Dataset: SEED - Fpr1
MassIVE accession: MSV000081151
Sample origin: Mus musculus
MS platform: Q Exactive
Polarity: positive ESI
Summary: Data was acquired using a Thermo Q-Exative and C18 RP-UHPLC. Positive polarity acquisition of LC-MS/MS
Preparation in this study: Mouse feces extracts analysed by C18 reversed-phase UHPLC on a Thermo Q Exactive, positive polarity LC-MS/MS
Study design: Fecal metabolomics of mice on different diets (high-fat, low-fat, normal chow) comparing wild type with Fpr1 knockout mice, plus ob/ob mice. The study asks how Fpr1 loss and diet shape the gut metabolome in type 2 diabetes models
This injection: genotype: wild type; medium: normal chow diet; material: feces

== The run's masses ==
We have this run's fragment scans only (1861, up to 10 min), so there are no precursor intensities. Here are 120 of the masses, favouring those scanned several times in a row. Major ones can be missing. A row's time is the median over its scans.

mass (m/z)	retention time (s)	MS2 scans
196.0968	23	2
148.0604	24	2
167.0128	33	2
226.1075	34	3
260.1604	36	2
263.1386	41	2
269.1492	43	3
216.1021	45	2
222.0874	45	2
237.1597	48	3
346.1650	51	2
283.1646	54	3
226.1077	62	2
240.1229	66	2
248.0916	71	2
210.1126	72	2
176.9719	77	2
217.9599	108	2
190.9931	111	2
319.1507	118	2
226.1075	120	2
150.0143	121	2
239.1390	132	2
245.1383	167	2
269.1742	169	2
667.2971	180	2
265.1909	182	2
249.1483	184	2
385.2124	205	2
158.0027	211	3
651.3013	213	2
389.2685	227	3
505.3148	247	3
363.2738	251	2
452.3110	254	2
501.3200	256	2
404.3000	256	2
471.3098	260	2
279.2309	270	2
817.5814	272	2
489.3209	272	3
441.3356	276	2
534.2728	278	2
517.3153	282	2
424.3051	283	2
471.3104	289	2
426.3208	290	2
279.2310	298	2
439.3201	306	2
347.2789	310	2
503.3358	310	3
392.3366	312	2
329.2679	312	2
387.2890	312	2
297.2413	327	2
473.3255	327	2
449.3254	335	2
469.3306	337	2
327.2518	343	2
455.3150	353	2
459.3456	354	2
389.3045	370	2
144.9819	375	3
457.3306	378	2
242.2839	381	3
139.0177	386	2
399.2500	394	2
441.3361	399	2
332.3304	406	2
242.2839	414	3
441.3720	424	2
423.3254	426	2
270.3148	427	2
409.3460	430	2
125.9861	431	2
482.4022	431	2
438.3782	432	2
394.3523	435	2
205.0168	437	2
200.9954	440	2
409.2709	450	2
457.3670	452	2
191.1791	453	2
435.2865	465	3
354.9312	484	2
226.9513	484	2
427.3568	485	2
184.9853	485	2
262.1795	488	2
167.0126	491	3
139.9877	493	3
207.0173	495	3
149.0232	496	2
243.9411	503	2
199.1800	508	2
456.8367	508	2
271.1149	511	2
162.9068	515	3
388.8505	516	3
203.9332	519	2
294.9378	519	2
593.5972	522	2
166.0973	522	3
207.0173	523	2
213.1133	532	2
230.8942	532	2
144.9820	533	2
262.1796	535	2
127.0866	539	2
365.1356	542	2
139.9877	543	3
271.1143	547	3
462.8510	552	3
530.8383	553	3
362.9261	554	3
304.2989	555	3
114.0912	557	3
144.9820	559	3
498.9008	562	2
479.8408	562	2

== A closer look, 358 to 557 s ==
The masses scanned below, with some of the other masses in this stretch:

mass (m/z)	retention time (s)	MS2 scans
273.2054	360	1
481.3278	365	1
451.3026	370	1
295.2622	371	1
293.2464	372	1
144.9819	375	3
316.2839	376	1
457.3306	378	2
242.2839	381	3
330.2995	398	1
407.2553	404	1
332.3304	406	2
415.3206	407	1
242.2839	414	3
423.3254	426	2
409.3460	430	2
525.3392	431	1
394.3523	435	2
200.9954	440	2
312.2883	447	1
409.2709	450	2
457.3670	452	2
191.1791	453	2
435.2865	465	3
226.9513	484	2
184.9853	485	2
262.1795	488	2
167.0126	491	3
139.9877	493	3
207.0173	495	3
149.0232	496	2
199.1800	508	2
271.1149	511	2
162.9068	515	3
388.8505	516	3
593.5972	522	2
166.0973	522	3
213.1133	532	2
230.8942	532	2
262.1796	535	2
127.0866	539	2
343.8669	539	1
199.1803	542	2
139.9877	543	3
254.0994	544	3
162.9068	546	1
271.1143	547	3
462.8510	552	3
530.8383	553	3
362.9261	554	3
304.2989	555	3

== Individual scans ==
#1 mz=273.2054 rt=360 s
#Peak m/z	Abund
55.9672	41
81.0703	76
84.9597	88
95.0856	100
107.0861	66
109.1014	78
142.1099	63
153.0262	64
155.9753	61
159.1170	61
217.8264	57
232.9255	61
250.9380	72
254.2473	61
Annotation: Best ion formula, uncertain: C15H29O4+. Much of the strong signal is not assigned to this ion.

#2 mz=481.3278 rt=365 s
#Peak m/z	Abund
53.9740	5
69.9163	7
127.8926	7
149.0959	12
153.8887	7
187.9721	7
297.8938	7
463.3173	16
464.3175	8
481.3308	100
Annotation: The ion is C29H46NaO4+. Another ion of the same compound would help confirm this.

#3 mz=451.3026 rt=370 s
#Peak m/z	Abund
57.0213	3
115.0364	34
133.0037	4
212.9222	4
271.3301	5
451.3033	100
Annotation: Best ion formula, uncertain: C24H44NaO6+. Estimated probability 0.79.
Peaks:
115.0364 C3H8NaO3+
451.3033 C24H44NaO6+ (precursor)

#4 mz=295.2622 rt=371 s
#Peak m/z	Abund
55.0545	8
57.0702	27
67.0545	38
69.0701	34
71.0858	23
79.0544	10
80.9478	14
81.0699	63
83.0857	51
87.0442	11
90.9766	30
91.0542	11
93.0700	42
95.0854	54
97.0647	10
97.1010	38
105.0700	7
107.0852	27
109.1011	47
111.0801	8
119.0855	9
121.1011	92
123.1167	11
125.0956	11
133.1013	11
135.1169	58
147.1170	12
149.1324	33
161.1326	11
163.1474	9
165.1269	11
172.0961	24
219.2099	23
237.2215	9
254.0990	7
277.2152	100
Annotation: The ion is C19H35O2+. Estimated probability 1.00. Likely class: Fatty Acyls.
Peaks:
55.0545 C4H7+
57.0702 C4H9+
67.0545 C5H7+
69.0701 C5H9+
71.0858 C5H11+
79.0544 C6H7+
81.0699 C6H9+
83.0857 C6H11+
87.0442 C4H7O2+
91.0542 C7H7+
93.0700 C7H9+
95.0854 C7H11+
97.0647 C6H9O+
97.1010 C7H13+
105.0700 C8H9+
107.0852 C8H11+
109.1011 C8H13+
111.0801 C7H11O+
119.0855 C9H11+
121.1011 C9H13+
123.1167 C9H15+
125.0956 C8H13O+
133.1013 C10H13+
135.1169 C10H15+
147.1170 C11H15+
149.1324 C11H17+
161.1326 C12H17+
163.1474 C12H19+
165.1269 C11H17O+
219.2099 C16H27+
237.2215 C16H29O+

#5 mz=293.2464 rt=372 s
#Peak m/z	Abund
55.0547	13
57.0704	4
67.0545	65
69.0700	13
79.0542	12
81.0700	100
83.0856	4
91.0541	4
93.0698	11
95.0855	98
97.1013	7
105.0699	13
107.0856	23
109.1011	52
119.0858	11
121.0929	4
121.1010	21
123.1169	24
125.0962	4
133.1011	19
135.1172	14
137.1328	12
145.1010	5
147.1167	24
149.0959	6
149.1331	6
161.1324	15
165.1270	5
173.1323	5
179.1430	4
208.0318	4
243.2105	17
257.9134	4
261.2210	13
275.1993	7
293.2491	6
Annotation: Tentatively the lipid FA 18:3 methyl ester (C19H32O2, [M+H]+). Estimated probability 0.83.
Peaks:
55.0547 C4H7+
67.0545 C5H7+
69.0700 C5H9+
79.0542 C6H7+
81.0700 C6H9+
93.0698 C7H9+
95.0855 C7H11+
97.1013 C7H13+
105.0699 C8H9+
107.0856 C8H11+
109.1011 C8H13+
119.0858 C9H11+
121.1010 C9H13+
123.1169 C9H15+
125.0962 C8H13O+
133.1011 C10H13+
135.1172 C10H15+
137.1328 C10H17+
145.1010 C11H13+
147.1167 C11H15+
149.0959 C10H13O+
149.1331 C11H17+
161.1324 C12H17+
165.1270 C11H17O+
179.1430 C12H19O+
243.2105 C18H27+
261.2210 C18H29O+
293.2491 C19H33O2+ (precursor)

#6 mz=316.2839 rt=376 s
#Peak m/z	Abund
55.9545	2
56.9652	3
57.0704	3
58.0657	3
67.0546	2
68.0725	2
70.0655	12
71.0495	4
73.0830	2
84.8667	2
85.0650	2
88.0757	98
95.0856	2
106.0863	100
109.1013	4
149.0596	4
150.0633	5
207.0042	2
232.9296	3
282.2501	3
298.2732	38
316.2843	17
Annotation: C18H38NO3+; most likely C18H37NO3 as [M+H]+. No structure assigned. Estimated probability 0.90. Likely class: Fatty Acyls.
Peaks:
70.0655 C4H8N+
71.0495 C4H7O+
88.0757 C4H10NO+
106.0863 C4H12NO2+
298.2732 C18H36NO2+
316.2843 C18H38NO3+ (precursor)
Ranked candidates for C18H37NO3 [M+H]+:
CCCCCCCCCCCCCC(=O)NC(CO)C(C)O (in silico), p=19%
other, p=81%

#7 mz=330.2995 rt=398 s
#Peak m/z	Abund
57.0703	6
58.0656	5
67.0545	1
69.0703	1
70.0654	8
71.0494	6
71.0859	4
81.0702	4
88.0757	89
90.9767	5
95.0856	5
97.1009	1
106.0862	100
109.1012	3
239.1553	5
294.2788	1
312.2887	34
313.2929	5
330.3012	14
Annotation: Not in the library, but it fragments like Thr-C15:0 (CCCCCCCCCCCCCCC(=O)NC(C(=O)O)C(C)O) offset by -13.9793 = +H2 -O. So [M+H]+ of C19H39NO3. Reads as a carbonyl reduced to CH2. The link is tentative.
Peaks:
70.0654 C4H8N+
81.0702 C6H9+
88.0757 C4H10NO+
95.0856 C7H11+
97.1009 C7H13+
106.0862 C4H12NO2+
109.1012 C8H13+
312.2887 C19H38NO2+
330.3012 C19H40NO3+ (precursor)

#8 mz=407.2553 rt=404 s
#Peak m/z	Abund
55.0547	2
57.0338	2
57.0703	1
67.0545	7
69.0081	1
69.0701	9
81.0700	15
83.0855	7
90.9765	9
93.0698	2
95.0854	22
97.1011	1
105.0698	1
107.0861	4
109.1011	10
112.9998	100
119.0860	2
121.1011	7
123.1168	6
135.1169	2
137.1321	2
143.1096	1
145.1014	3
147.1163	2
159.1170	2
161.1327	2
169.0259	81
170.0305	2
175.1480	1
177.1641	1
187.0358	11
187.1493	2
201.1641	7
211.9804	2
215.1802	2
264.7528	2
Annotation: C20H40O6P+; most likely C20H39O6P as [M+H]+. No structure assigned. A better scan would help confirm this. Estimated probability 0.75.
Peaks:
67.0545 C5H7+
69.0701 C5H9+
81.0700 C6H9+
83.0855 C6H11+
95.0854 C7H11+
107.0861 C8H11+
109.1011 C8H13+
112.9998 CH6O4P+
121.1011 C9H13+
123.1168 C9H15+
169.0259 C4H10O5P+
187.0358 C4H12O6P+
201.1641 C15H21+
Ranked candidates:
CCCCCCCCCCCCCCCC(=O)OCC1COP(=O)(OC)O1 as [M+H]+ (in silico), p=11%
CCCCCCCCCCCCCCCC(=O)OCC(O)COP(=O)(O)OC as [M+H-H2O]+, p=6%
other, p=83%

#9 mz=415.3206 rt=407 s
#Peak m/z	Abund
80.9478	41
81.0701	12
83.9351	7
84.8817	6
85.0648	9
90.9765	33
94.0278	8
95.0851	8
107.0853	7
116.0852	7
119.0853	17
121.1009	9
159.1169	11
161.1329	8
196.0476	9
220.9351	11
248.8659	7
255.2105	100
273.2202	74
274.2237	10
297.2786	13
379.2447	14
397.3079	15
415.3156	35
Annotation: C27H43O3+; most likely C27H42O3 as [M+H]+. No structure assigned. Estimated probability 0.83.
Peaks:
81.0701 C6H9+
85.0648 C5H9O+
95.0851 C7H11+
107.0853 C8H11+
119.0853 C9H11+
121.1009 C9H13+
159.1169 C12H15+
161.1329 C12H17+
255.2105 C19H27+
273.2202 C19H29O+
297.2786 C19H37O2+
397.3079 C27H41O2+
415.3156 C27H43O3+ (precursor)

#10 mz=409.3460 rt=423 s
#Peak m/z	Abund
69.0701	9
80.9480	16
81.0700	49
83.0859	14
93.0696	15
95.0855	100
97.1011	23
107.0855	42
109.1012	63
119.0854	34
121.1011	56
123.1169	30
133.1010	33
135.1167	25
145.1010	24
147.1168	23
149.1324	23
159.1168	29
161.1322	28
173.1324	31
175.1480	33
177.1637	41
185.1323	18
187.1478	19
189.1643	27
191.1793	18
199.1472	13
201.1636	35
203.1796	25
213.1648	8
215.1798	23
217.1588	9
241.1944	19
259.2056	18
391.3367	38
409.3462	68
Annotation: The ion is C29H45O+. A better scan would help confirm this. Estimated probability 0.98.
Peaks:
69.0701 C5H9+
81.0700 C6H9+
83.0859 C6H11+
93.0696 C7H9+
95.0855 C7H11+
97.1011 C7H13+
107.0855 C8H11+
109.1012 C8H13+
119.0854 C9H11+
121.1011 C9H13+
123.1169 C9H15+
133.1010 C10H13+
135.1167 C10H15+
145.1010 C11H13+
147.1168 C11H15+
149.1324 C11H17+
159.1168 C12H15+
161.1322 C12H17+
173.1324 C13H17+
175.1480 C13H19+
177.1637 C13H21+
185.1323 C14H17+
187.1478 C14H19+
189.1643 C14H21+
191.1793 C14H23+
199.1472 C15H19+
201.1636 C15H21+
203.1796 C15H23+
213.1648 C16H21+
215.1798 C16H23+
217.1588 C15H21O+
241.1944 C18H25+
259.2056 C18H27O+
391.3367 C29H43+
409.3462 C29H45O+ (precursor)

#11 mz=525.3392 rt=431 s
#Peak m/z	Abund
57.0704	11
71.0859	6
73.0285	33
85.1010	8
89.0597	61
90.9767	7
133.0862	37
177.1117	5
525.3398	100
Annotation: Fragments with one fitting formula: 133.0862 C6H13O3+, 89.0597 C4H9O2+, 85.1010 C6H13+, 73.0285 C3H5O2+, 71.0859 C5H11+, 57.0704 C4H9+. Possible markers: 133.0862 (polyethylene glycol unit), 89.0597 (polyethylene glycol unit). Ranked ion formulas (unconfirmed): C27H50NaO8+ 0.26; C29H49O8+ 0.12. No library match.

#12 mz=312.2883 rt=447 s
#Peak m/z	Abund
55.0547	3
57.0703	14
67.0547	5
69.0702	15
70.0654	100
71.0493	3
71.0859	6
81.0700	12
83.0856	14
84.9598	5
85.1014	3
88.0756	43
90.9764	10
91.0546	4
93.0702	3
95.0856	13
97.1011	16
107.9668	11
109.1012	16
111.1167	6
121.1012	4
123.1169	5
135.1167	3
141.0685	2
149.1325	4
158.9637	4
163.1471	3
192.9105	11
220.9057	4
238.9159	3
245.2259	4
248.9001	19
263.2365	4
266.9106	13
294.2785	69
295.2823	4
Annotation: The ion is C19H38NO2+. Estimated probability 1.00.
Peaks:
57.0703 C4H9+
67.0547 C5H7+
69.0702 C5H9+
71.0859 C5H11+
81.0700 C6H9+
83.0856 C6H11+
95.0856 C7H11+
97.1011 C7H13+
109.1012 C8H13+
111.1167 C8H15+
121.1012 C9H13+
123.1169 C9H15+
149.1325 C11H17+
245.2259 C18H29+
294.2785 C19H36NO+

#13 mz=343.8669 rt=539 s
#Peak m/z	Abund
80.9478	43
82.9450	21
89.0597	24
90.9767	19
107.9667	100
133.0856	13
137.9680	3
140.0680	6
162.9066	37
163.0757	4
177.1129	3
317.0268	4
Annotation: Likely inorganic or metal-containing ion. Estimated probability 0.80.

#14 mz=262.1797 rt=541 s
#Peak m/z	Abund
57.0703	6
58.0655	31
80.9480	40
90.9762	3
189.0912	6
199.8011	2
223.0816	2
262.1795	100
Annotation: Best ion formula, uncertain: C16H24NO2+. A better scan would help confirm this. Estimated probability 0.89.
Peaks:
57.0703 C4H9+
58.0655 C3H8N+
189.0912 C12H13O2+
262.1795 C16H24NO2+ (precursor)

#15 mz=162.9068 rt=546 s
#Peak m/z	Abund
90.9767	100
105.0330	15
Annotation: Likely inorganic or metal-containing ion. A better scan would help confirm this. Estimated probability 0.77.

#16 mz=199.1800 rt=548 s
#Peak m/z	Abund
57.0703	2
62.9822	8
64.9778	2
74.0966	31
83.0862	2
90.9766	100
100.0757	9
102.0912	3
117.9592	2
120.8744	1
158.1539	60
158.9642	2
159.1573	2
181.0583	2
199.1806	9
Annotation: Best ion formula, uncertain: C11H23N2O+. Much of the strong signal is not assigned to this ion.

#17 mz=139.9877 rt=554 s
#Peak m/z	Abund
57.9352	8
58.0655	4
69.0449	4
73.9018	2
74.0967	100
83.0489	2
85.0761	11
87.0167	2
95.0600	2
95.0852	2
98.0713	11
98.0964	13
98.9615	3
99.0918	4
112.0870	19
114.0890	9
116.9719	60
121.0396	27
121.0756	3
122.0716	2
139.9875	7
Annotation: No confident formula. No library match.

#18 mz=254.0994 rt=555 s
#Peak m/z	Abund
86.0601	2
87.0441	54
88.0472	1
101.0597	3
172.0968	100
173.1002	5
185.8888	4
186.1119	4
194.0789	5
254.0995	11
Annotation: Tentatively 2-[acetyl(2-acetyloxyethyl)amino]ethyl acetate, CC(=O)OCCN(CCOC(C)=O)C(C)=O (C10H17NO5, [M+Na]+). Estimated probability 0.65. Likely class: Carboxylic acids and derivatives.
Peaks:
87.0441 C4H7O2+
172.0968 C8H14NO3+
194.0789 C8H13NNaO3+
254.0995 C10H17NNaO5+ (precursor)
Ranked candidates for C10H17NO5 [M+Na]+:
2-[acetyl(2-acetyloxyethyl)amino]ethyl acetate, CC(=O)OCCN(CCOC(C)=O)C(C)=O, p=65%
other, p=35%

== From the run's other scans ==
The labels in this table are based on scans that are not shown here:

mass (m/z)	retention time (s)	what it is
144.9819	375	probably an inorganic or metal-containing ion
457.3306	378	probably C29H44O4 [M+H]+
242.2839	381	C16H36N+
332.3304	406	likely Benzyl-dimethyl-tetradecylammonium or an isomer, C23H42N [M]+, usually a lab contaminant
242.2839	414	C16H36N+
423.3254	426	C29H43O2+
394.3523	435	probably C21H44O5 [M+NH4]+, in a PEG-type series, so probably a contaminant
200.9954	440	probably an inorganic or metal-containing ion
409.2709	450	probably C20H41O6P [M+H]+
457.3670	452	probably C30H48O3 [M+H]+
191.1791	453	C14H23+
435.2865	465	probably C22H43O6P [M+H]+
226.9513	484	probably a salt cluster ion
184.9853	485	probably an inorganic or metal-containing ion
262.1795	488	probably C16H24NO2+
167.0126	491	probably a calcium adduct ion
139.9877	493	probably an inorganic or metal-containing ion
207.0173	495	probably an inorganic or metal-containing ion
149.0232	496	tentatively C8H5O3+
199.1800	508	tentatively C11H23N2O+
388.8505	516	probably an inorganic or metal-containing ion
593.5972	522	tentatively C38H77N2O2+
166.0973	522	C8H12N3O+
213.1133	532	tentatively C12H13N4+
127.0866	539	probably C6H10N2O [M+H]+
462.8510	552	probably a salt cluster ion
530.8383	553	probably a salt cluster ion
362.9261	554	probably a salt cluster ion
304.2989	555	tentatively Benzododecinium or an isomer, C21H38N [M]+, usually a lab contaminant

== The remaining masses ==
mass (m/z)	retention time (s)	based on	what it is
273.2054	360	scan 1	tentatively C15H29O4+ (the spectrum may be mixed)
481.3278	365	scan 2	probably C29H46NaO4+
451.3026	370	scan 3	tentatively C24H44NaO6+
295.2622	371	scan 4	C19H35O2+
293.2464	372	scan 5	tentatively FA 18:3 methyl ester, C19H32O2 [M+H]+
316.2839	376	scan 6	probably C18H37NO3 [M+H]+
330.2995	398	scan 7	probably C19H39NO3 [M+H]+
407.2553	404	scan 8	probably C20H39O6P [M+H]+
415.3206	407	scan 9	probably C27H42O3 [M+H]+
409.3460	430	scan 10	probably C29H45O+
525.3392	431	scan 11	not assigned
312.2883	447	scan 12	C19H38NO2+
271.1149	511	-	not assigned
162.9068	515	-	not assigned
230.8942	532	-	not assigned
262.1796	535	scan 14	tentatively C16H24NO2+
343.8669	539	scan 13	probably an inorganic or metal-containing ion
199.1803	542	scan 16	tentatively C11H23N2O+ (the spectrum may be mixed)
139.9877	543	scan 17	not assigned
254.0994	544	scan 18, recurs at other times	tentatively 2-[acetyl(2-acetyloxyethyl)amino]ethyl acetate, C10H17NO5 [M+Na]+, usually a lab contaminant (perhaps background, or a peak's tail)
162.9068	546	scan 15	probably an inorganic or metal-containing ion
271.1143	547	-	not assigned